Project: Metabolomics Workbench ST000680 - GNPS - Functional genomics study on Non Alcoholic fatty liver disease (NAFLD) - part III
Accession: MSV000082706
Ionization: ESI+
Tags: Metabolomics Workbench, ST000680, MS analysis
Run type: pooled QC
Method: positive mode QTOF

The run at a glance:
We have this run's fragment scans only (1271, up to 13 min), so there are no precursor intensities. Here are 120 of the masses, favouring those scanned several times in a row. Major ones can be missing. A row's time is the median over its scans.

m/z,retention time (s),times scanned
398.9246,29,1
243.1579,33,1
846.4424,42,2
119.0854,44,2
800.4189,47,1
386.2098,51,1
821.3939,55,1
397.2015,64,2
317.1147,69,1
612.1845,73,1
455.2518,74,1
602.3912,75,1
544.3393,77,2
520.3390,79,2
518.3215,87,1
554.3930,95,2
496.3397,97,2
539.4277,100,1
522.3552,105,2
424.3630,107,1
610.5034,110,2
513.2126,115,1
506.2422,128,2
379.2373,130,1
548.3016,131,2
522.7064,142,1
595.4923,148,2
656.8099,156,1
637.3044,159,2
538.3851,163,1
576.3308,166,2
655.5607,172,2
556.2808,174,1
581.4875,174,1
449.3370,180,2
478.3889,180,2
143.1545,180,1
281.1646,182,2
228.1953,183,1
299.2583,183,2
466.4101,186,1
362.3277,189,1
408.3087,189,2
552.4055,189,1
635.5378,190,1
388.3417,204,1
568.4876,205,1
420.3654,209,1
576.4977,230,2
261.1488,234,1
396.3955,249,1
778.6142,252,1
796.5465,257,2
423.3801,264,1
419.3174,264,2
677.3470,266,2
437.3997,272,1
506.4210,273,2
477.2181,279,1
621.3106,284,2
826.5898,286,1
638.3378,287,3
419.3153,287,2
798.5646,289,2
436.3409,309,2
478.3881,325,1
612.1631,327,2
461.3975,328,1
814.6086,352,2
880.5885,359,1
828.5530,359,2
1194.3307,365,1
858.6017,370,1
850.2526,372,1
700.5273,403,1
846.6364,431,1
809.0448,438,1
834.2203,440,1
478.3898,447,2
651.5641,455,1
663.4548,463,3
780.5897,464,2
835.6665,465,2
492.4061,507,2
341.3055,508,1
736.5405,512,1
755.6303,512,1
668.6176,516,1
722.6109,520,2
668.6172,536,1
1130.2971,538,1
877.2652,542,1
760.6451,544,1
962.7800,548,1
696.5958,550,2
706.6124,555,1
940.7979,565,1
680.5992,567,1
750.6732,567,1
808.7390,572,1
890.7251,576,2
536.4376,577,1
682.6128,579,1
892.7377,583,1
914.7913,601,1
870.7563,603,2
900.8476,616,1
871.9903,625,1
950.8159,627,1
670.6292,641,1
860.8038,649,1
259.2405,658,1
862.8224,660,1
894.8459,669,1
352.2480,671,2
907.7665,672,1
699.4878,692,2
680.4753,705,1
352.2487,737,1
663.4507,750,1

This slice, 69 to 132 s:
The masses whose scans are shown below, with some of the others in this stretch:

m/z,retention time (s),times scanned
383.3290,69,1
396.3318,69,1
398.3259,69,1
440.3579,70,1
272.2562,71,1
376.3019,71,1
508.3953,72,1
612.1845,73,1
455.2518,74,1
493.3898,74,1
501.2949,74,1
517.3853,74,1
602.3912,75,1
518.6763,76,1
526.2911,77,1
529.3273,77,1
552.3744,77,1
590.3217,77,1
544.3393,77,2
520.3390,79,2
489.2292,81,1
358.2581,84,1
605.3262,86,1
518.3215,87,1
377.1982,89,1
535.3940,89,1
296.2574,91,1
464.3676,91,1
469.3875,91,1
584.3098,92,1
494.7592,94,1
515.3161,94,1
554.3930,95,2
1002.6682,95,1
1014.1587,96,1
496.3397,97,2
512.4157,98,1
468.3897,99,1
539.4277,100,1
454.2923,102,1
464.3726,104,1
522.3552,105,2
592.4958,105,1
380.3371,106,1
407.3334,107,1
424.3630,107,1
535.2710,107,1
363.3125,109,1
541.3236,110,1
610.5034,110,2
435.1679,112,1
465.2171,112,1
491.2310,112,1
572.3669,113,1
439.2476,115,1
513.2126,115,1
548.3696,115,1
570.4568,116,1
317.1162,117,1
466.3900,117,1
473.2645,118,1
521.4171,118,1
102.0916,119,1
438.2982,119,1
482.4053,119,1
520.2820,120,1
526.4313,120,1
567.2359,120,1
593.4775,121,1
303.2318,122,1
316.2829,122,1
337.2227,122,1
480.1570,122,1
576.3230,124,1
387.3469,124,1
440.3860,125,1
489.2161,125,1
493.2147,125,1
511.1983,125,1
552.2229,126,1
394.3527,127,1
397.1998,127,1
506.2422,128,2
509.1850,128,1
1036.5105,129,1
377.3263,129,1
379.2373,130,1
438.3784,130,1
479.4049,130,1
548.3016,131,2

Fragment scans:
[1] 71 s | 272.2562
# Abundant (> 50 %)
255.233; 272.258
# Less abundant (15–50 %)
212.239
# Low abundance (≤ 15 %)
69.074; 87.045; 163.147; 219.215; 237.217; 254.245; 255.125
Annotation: Neutral losses: H2O to 254.245.

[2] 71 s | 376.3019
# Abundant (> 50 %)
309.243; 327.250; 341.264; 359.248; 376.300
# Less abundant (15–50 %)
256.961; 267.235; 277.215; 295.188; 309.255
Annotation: Neutral losses: H2O + NH3 to 341.264.

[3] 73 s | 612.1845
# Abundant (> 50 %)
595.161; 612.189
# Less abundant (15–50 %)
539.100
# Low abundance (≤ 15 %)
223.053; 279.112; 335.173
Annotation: Unassigned.

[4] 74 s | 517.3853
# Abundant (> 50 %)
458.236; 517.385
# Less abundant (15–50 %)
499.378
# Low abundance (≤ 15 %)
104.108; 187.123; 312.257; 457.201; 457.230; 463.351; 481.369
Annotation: Neutral losses: 3 H2O to 463.351.

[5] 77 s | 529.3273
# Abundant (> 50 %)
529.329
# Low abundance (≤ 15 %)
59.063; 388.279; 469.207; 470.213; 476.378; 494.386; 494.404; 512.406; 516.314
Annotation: Tentative composition C30H50KO5+. This ion alone may not settle the call.

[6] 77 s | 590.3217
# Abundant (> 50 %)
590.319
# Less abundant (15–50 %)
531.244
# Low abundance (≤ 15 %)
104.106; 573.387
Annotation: A weak lead: LPC 22:6, C30H50NO7P, [M+Na]+. (p = 0.61).
Peak formulas, by exact mass:
  590.319 = C30H50NNaO7P+ precursor
  531.244 = C27H41NaO7P+ (loss of C3H9N)
  104.106 = C5H14NO+

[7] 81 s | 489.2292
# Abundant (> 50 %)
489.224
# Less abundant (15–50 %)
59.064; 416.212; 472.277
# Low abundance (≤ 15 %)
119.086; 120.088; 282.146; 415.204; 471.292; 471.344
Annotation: Low-mass fragments fit 119.086 C9H11+.

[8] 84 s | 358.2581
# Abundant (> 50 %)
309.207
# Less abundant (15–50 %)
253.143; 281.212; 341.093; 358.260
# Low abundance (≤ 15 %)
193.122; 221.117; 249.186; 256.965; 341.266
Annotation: Tentative composition C19H36NO5+. (p = 0.54).
Peak formulas, by exact mass:
  358.260 = C19H36NO5+ precursor
  309.207 = C18H29O4+
  281.212 = C17H29O3+ (loss of C2H7NO2)
  193.122 = C12H17O2+

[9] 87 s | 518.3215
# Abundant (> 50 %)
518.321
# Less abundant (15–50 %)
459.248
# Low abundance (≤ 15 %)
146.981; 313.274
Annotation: A weak lead: LPC 16:0, C24H50NO7P, [M+Na]+. (p = 0.63).
Peak formulas, by exact mass:
  518.321 = C24H50NNaO7P+ precursor
  459.248 = C21H41NaO7P+ (loss of C3H9N)
  313.274 = C19H37O3+
  146.981 = C2H5NaO4P+

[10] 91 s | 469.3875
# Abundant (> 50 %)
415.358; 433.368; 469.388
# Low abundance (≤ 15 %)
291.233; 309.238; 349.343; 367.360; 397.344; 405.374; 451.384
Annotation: Ion C28H53O5+, likely [M+H]+ of C28H52O5; structure open. (p = 0.86).
Peak formulas, by exact mass:
  469.388 = C28H53O5+ precursor
  433.368 = C28H49O3+ (loss of 2 H2O)
  415.358 = C28H47O2+ (loss of 3 H2O)
  405.374 = C27H49O2+ (loss of CH2O2 + H2O)
  397.344 = C28H45O+

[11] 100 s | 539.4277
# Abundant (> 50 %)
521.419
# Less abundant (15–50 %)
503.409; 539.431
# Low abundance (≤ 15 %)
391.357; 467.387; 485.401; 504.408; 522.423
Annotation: Ion C32H59O6+, likely [M+H]+ of C32H58O6; structure open. (p = 0.72).
Peak formulas, by exact mass:
  539.431 = C32H59O6+ precursor
  521.419 = C32H57O5+ (loss of H2O)
  503.409 = C32H55O4+ (loss of 2 H2O)
  485.401 = C32H53O3+ (loss of 3 H2O)
  467.387 = C32H51O2+
  391.357 = C26H47O2+
Candidates for C32H58O6 [M+H]+, with the chance of each:
  13,20-dioxodotriacontanedioic acid, O=C(O)CCCCCCCCCCCC(=O)CCCCCCC(=O)CCCCCCCCCCCC(=O)O (0.11)
  none of these (0.89)

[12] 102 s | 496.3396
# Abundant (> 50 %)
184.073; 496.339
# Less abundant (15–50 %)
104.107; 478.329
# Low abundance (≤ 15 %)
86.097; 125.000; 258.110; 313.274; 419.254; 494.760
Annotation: lysophosphatidylcholine; LPC 16:0; C24H50NO7P; [M+H]+.
Peak formulas, by exact mass:
  496.339 = C24H51NO7P+ precursor
  478.329 = C24H49NO6P+ (loss of H2O)
  419.254 = C21H40O6P+
  313.274 = C19H37O3+
  258.110 = C8H21NO6P+
  184.073 = C5H15NO4P+
  125.000 = C2H6O4P+
  104.107 = C5H14NO+

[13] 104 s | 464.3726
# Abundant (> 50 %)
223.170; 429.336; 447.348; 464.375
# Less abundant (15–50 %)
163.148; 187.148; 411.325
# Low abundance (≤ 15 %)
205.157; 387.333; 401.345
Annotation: Tentative composition C28H50NO4+. (p = 0.81).
Peak formulas, by exact mass:
  464.375 = C28H50NO4+ precursor
  447.348 = C28H47O4+ (loss of NH3)
  429.336 = C28H45O3+ (loss of H2O + NH3)
  411.325 = C28H43O2+ (loss of 2 H2O + NH3)
  223.170 = C14H23O2+
  187.148 = C14H19+
  163.148 = C12H19+

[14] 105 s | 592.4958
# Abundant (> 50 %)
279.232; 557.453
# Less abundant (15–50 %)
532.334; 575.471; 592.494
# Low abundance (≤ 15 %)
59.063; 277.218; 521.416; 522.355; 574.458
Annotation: Tentative composition C36H66NO5+. This scan alone may not settle the call. (p = 0.56).
Peak formulas, by exact mass:
  592.494 = C36H66NO5+ precursor
  557.453 = C36H61O4+ (loss of H2O + NH3)
  521.416 = C32H57O5+ (loss of C4H9N)
  279.232 = C18H31O2+

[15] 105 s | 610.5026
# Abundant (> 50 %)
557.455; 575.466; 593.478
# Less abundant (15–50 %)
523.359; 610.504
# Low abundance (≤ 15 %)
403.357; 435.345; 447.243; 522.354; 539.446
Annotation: Ion C36H68NO6+, likely [M+NH4]+ of C36H64O6; structure open. (p = 0.94).
Peak formulas, by exact mass:
  610.504 = C36H68NO6+ precursor
  593.478 = C36H65O6+ (loss of NH3)
  575.466 = C36H63O5+ (loss of H2O + NH3)
  557.455 = C36H61O4+ (loss of 2 H2O + NH3)
  539.446 = C36H59O3+
  435.345 = C27H47O4+
  403.357 = C27H47O2+

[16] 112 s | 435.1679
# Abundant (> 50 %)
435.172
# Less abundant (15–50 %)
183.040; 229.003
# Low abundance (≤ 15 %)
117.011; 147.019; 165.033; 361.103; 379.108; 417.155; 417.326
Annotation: Ion C19H33O7P2+, likely [M+H]+ of C19H32O7P2; structure open. (p = 0.81).
Peak formulas, by exact mass:
  435.172 = C19H33O7P2+ precursor
  379.108 = C15H25O7P2+ (loss of C4H8)
  147.019 = C5H8O3P+
Candidates for C19H32O7P2 [M+H]+, with the chance of each:
  CC(C)(C)c1ccc(OP2OCC(CO)(COP(O)O)CO2)c(C(C)(C)C)c1 (in silico) (0.18)
  none of these (0.82)

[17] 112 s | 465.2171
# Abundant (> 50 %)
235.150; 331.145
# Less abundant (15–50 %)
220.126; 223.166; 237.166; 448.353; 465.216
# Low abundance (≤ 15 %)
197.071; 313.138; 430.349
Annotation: Unknown.

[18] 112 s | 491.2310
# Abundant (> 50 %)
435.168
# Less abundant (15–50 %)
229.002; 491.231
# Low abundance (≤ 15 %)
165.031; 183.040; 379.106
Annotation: Tentative composition C23H41O7P2+. (p = 0.59). Likely class: Benzene and substituted derivatives.
Peak formulas, by exact mass:
  491.231 = C23H41O7P2+ precursor
  435.168 = C19H33O7P2+ (loss of C4H8)
  379.106 = C15H25O7P2+
  229.002 = C5H11O6P2+
  165.031 = C5H10O4P+

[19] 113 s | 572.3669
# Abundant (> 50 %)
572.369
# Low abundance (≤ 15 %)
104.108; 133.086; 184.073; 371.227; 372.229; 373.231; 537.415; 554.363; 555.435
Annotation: Low-mass fragments fit 104.108 C5H14NO+. Often a marker: 104.108 (choline); isomers are possible.

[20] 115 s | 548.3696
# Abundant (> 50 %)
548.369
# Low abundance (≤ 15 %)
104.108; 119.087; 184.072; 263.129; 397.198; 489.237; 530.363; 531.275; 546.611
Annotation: LPC 20:2, C28H54NO7P, [M+H]+; lysophosphatidylcholine by its class-specific fragments.
Peak formulas, by exact mass:
  548.369 = C28H55NO7P+ precursor
  530.363 = C28H53NO6P+ (loss of H2O)
  263.129 = C15H19O4+
  184.072 = C5H15NO4P+

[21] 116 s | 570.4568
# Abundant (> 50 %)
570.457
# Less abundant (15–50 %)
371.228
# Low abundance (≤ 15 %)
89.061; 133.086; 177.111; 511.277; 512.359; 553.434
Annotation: Tentative composition C29H64NO9+. This spectrum alone may not be enough to confirm it. (p = 0.55).
Peak formulas, by exact mass:
  570.457 = C29H64NO9+ precursor
  371.228 = C16H35O9+
  177.111 = C8H17O4+
  133.086 = C6H13O3+

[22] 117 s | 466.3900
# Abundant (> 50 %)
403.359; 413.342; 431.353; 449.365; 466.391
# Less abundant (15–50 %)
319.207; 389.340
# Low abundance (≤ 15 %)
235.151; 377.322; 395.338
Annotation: A weak lead: FA 28:4;O2, C28H48O4, [M+NH4]+. (p = 0.57).
Peak formulas, by exact mass:
  466.391 = C28H52NO4+ precursor
  431.353 = C28H47O3+ (loss of H2O + NH3)
  413.342 = C28H45O2+ (loss of 2 H2O + NH3)
  403.359 = C27H47O2+ (loss of CH5NO2)
  389.340 = C26H45O2+ (loss of C2H7NO2)

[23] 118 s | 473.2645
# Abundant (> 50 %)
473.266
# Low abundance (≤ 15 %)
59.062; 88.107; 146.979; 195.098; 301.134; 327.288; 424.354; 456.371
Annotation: Tentative composition C22H43NaO7P+. This ion alone may not settle the call.

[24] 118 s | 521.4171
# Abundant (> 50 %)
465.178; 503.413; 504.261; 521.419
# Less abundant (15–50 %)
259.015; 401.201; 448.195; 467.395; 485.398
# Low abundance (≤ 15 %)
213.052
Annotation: Tentative composition C32H57O5+.

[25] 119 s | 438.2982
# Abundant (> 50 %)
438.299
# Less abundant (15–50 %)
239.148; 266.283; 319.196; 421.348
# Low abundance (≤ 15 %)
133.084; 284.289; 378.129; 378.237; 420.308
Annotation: Tentative composition C21H45NO6P+.

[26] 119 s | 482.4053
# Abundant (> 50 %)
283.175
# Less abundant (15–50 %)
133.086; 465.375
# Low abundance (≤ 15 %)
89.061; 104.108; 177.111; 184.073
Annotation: Ion C25H56NO7+, likely [M+NH4]+ of C25H52O7; structure open. (p = 0.94). Likely class: Organooxygen compounds.
Peak formulas, by exact mass:
  283.175 = C12H27O7+
Candidates for C25H52O7 [M+NH4]+, with the chance of each:
  CCCCCCCCCCCCCOCCOCCOCCOCCOCCOCCO (0.22)
  CCCCCCCCCCCC(C)OCCOCCOCCOCCOCCOCCO (in silico) (0.10)
  none of these (0.68)

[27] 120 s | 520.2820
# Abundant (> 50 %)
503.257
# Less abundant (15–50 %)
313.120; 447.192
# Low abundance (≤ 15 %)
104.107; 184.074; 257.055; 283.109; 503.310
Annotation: Neutral losses: NH3 to 503.257. Ranked ion formulas (unconfirmed): C27H42N3O5S+, score 0.38.

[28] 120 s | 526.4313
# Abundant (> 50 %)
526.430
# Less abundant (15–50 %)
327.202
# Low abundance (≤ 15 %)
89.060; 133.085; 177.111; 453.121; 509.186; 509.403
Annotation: Ion C27H60NO8+, likely [M+NH4]+ of C27H56O8; structure open. (p = 0.92).
Peak formulas, by exact mass:
  526.430 = C27H60NO8+ precursor
  509.403 = C27H57O8+ (loss of NH3)
  327.202 = C14H31O8+

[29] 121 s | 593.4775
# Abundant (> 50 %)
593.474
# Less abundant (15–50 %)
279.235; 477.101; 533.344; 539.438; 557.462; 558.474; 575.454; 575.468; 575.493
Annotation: Tentative composition C36H65O6+.

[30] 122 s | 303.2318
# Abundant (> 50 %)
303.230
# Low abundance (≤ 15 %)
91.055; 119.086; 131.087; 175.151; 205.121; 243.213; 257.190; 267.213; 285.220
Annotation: Ion formula C20H31O2+; adduct and structure open.

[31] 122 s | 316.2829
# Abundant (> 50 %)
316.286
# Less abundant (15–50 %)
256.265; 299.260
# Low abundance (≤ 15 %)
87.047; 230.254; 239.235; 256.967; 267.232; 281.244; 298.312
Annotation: Tentative composition C18H38NO3+. This scan alone may not settle the call.

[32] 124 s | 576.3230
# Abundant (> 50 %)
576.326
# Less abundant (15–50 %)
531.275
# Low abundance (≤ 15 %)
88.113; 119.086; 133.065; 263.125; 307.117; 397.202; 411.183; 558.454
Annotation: Low-mass fragments fit 119.086 C9H11+, 88.113 C5H14N+.

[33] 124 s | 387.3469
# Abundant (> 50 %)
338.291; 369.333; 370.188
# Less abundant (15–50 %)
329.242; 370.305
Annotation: Tentative composition C23H47O4+.

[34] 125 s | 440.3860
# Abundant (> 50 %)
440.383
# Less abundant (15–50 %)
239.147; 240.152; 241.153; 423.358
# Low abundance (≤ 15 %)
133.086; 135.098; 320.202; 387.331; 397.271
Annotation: Neutral losses: NH3 to 423.358. Low-mass fragments fit 133.086 C6H13O3+. Often a marker: 133.086 (polyethylene glycol unit); isomers are possible.

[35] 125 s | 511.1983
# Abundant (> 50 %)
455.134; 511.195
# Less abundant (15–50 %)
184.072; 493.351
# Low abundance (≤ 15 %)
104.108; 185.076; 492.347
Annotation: Neutral losses: C4H8 to 455.134. Low-mass fragments fit 104.108 C5H14NO+.

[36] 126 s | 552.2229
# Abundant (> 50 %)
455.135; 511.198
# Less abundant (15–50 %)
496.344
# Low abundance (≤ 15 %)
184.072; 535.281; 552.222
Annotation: Ranked ion formulas (unconfirmed): C30H34NO9+, score 0.18.

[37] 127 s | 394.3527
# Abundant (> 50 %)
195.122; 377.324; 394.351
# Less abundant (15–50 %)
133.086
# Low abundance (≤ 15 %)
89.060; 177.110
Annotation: Ion C21H48NO5+, likely [M+NH4]+ of C21H44O5; structure open. (p = 0.95). Likely class: Organooxygen compounds.
Peak formulas, by exact mass:
  394.351 = C21H48NO5+ precursor
  377.324 = C21H45O5+ (loss of NH3)
  195.122 = C8H19O5+
Candidates for C21H44O5 [M+NH4]+, with the chance of each:
  2-[2-[2-(2-tridecoxyethoxy)ethoxy]ethoxy]ethanol, CCCCCCCCCCCCCOCCOCCOCCOCCO (0.26)
  2-[2-[2-[2-(11-methyldodecoxy)ethoxy]ethoxy]ethoxy]ethanol, CC(C)CCCCCCCCCCOCCOCCOCCOCCO (0.03)
  none of these (0.71)

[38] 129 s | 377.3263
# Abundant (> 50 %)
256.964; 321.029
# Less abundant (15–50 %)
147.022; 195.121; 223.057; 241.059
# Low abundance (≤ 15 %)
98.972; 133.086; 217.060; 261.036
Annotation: Comes out with scan 37, and together they fit one molecule, C21H44O5, as [M+NH4]+ there and [M+H]+ here. That would make the ion C21H45O5+.

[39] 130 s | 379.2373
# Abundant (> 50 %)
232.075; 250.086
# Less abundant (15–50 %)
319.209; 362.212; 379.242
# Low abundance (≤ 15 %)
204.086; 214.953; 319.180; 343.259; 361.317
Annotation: Neutral losses: NH3 to 362.212. Ranked ion formulas (unconfirmed): C24H31N2O2+, score 0.84. If C24H31N2O2+: peaks explained: 362.212 C24H28NO2+, 319.180 C21H23N2O+, 250.086 C16H12NO2+. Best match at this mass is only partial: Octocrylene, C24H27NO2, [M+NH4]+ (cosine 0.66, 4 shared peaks).

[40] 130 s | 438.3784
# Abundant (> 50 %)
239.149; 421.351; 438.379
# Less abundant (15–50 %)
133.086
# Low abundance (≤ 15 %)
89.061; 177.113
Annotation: Ion C23H52NO6+, likely [M+NH4]+ of C23H48O6; structure open. (p = 0.98).
Peak formulas, by exact mass:
  438.379 = C23H52NO6+ precursor
  421.351 = C23H49O6+ (loss of NH3)
  239.149 = C10H23O6+
Candidates for C23H48O6 [M+NH4]+, with the chance of each:
  2-[2-[2-[2-(2-tridecoxyethoxy)ethoxy]ethoxy]ethoxy]ethanol, CCCCCCCCCCCCCOCCOCCOCCOCCOCCO (0.20)
  CCCCCCCCCCCC(C)OCCOCCOCCOCCOCCO (in silico) (0.08)
  CC(C)CC(C)CCCC(C)CCOCCOCCOCCOCCOCCO (0.03)
  none of these (0.69)

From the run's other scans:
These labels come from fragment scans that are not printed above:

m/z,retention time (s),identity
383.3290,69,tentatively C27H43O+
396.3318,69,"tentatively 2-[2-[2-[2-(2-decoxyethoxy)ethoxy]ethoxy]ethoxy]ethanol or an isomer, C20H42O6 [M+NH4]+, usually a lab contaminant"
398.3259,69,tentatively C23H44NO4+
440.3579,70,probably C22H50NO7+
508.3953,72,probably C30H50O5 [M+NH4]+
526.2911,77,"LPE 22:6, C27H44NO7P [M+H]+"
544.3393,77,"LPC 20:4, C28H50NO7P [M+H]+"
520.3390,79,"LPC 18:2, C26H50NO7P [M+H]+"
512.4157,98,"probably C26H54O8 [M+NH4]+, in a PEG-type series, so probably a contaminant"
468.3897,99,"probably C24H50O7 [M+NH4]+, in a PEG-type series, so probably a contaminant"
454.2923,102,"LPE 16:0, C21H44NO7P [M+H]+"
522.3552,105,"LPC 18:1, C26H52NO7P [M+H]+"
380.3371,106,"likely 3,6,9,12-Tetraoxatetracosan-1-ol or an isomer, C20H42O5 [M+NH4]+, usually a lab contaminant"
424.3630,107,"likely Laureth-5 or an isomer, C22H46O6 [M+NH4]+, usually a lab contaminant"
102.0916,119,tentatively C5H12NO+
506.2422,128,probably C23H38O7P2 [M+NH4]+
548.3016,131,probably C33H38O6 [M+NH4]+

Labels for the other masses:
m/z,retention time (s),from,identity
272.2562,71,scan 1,unknown
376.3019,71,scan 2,unknown
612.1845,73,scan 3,unknown
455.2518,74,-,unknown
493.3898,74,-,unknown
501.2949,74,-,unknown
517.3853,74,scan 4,unknown
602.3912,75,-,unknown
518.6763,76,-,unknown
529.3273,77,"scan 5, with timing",probably [M+K]+ of the molecule that gives 508.3953 (C30H50O5)
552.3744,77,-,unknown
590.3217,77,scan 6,"tentatively LPC 22:6, C30H50NO7P [M+Na]+"
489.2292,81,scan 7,unknown
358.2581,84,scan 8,tentatively C19H36NO5+
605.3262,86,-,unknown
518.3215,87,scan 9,"tentatively LPC 16:0, C24H50NO7P [M+Na]+"
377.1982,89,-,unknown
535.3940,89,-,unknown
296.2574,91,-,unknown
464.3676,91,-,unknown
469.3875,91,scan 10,probably C28H52O5 [M+H]+
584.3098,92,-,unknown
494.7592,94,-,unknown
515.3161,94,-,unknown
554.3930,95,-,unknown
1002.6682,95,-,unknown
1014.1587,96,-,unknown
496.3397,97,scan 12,"LPC 16:0, C24H50NO7P [M+H]+"
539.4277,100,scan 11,probably C32H58O6 [M+H]+
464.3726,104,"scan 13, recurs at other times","tentatively C28H50NO4+ (perhaps background, or a peak's tail)"
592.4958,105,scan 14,tentatively C36H66NO5+
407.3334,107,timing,"probably [M+H]+ of the molecule that gives 424.3630 (likely Laureth-5 or an isomer), usually a lab contaminant"
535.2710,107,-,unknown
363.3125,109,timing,"probably [M+H]+ of the molecule that gives 380.3371 (likely 3,6,9,12-Tetraoxatetracosan-1-ol or an isomer), usually a lab contaminant"
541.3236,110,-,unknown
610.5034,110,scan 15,probably C36H64O6 [M+NH4]+
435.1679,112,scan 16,probably C19H32O7P2 [M+H]+
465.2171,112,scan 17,unknown
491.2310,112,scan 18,tentatively C23H41O7P2+
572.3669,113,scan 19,unknown
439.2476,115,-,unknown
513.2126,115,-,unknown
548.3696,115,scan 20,"LPC 20:2, C28H54NO7P [M+H]+"
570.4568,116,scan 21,"tentatively C29H64NO9+, in a PEG-type series, so probably a contaminant"
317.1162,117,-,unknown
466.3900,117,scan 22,"tentatively FA 28:4;O2, C28H48O4 [M+NH4]+"
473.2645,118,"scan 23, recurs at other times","tentatively C22H43NaO7P+ (perhaps background, or a peak's tail)"
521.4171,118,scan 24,tentatively C32H57O5+
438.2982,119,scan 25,tentatively C21H45NO6P+
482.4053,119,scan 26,"probably C25H52O7 [M+NH4]+, in a PEG-type series, so probably a contaminant"
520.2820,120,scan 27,unknown
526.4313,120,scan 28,"probably C27H56O8 [M+NH4]+, in a PEG-type series, so probably a contaminant"
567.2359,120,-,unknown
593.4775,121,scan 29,tentatively C36H65O6+
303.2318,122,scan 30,probably C20H31O2+
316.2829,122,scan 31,tentatively C18H38NO3+
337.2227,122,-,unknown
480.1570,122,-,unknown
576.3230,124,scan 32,unknown
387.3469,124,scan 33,tentatively C23H47O4+
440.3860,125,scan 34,unknown
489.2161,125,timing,probably [M+H]+ of the molecule that gives 506.2422 (C23H38O7P2)
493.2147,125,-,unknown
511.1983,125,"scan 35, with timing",probably [M+Na]+ of the molecule that gives 506.2422 (C23H38O7P2)
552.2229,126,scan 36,unknown
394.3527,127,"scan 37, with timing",probably [M+NH4]+ of the molecule that gives 377.3263 (C21H44O5)
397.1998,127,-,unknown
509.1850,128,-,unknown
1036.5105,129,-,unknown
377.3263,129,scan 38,probably C21H44O5 [M+H]+
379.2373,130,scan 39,unknown
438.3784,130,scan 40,"probably C23H48O6 [M+NH4]+, in a PEG-type series, so probably a contaminant"
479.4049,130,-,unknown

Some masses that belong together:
- At 72 s, 2 masses probably come from one molecule, C30H50O5: 508.3953 [M+NH4]+ and 529.3273 [M+K]+.
- At 106 s, 2 masses probably come from one molecule, likely 3,6,9,12-Tetraoxatetracosan-1-ol or an isomer (C20H42O5), usually a lab contaminant: 380.3371 [M+NH4]+ and 363.3125 [M+H]+.
- At 107 s, 2 masses probably come from one molecule, likely Laureth-5 or an isomer (C22H46O6), usually a lab contaminant: 424.3630 [M+NH4]+ and 407.3334 [M+H]+.
- At 128 s, 3 masses probably come from one molecule, C23H38O7P2: 506.2422 [M+NH4]+, 489.2161 [M+H]+ and 511.1983 [M+Na]+.
- At 129 s, 2 masses probably come from one molecule, C21H44O5: 377.3263 [M+H]+ and 394.3527 [M+NH4]+.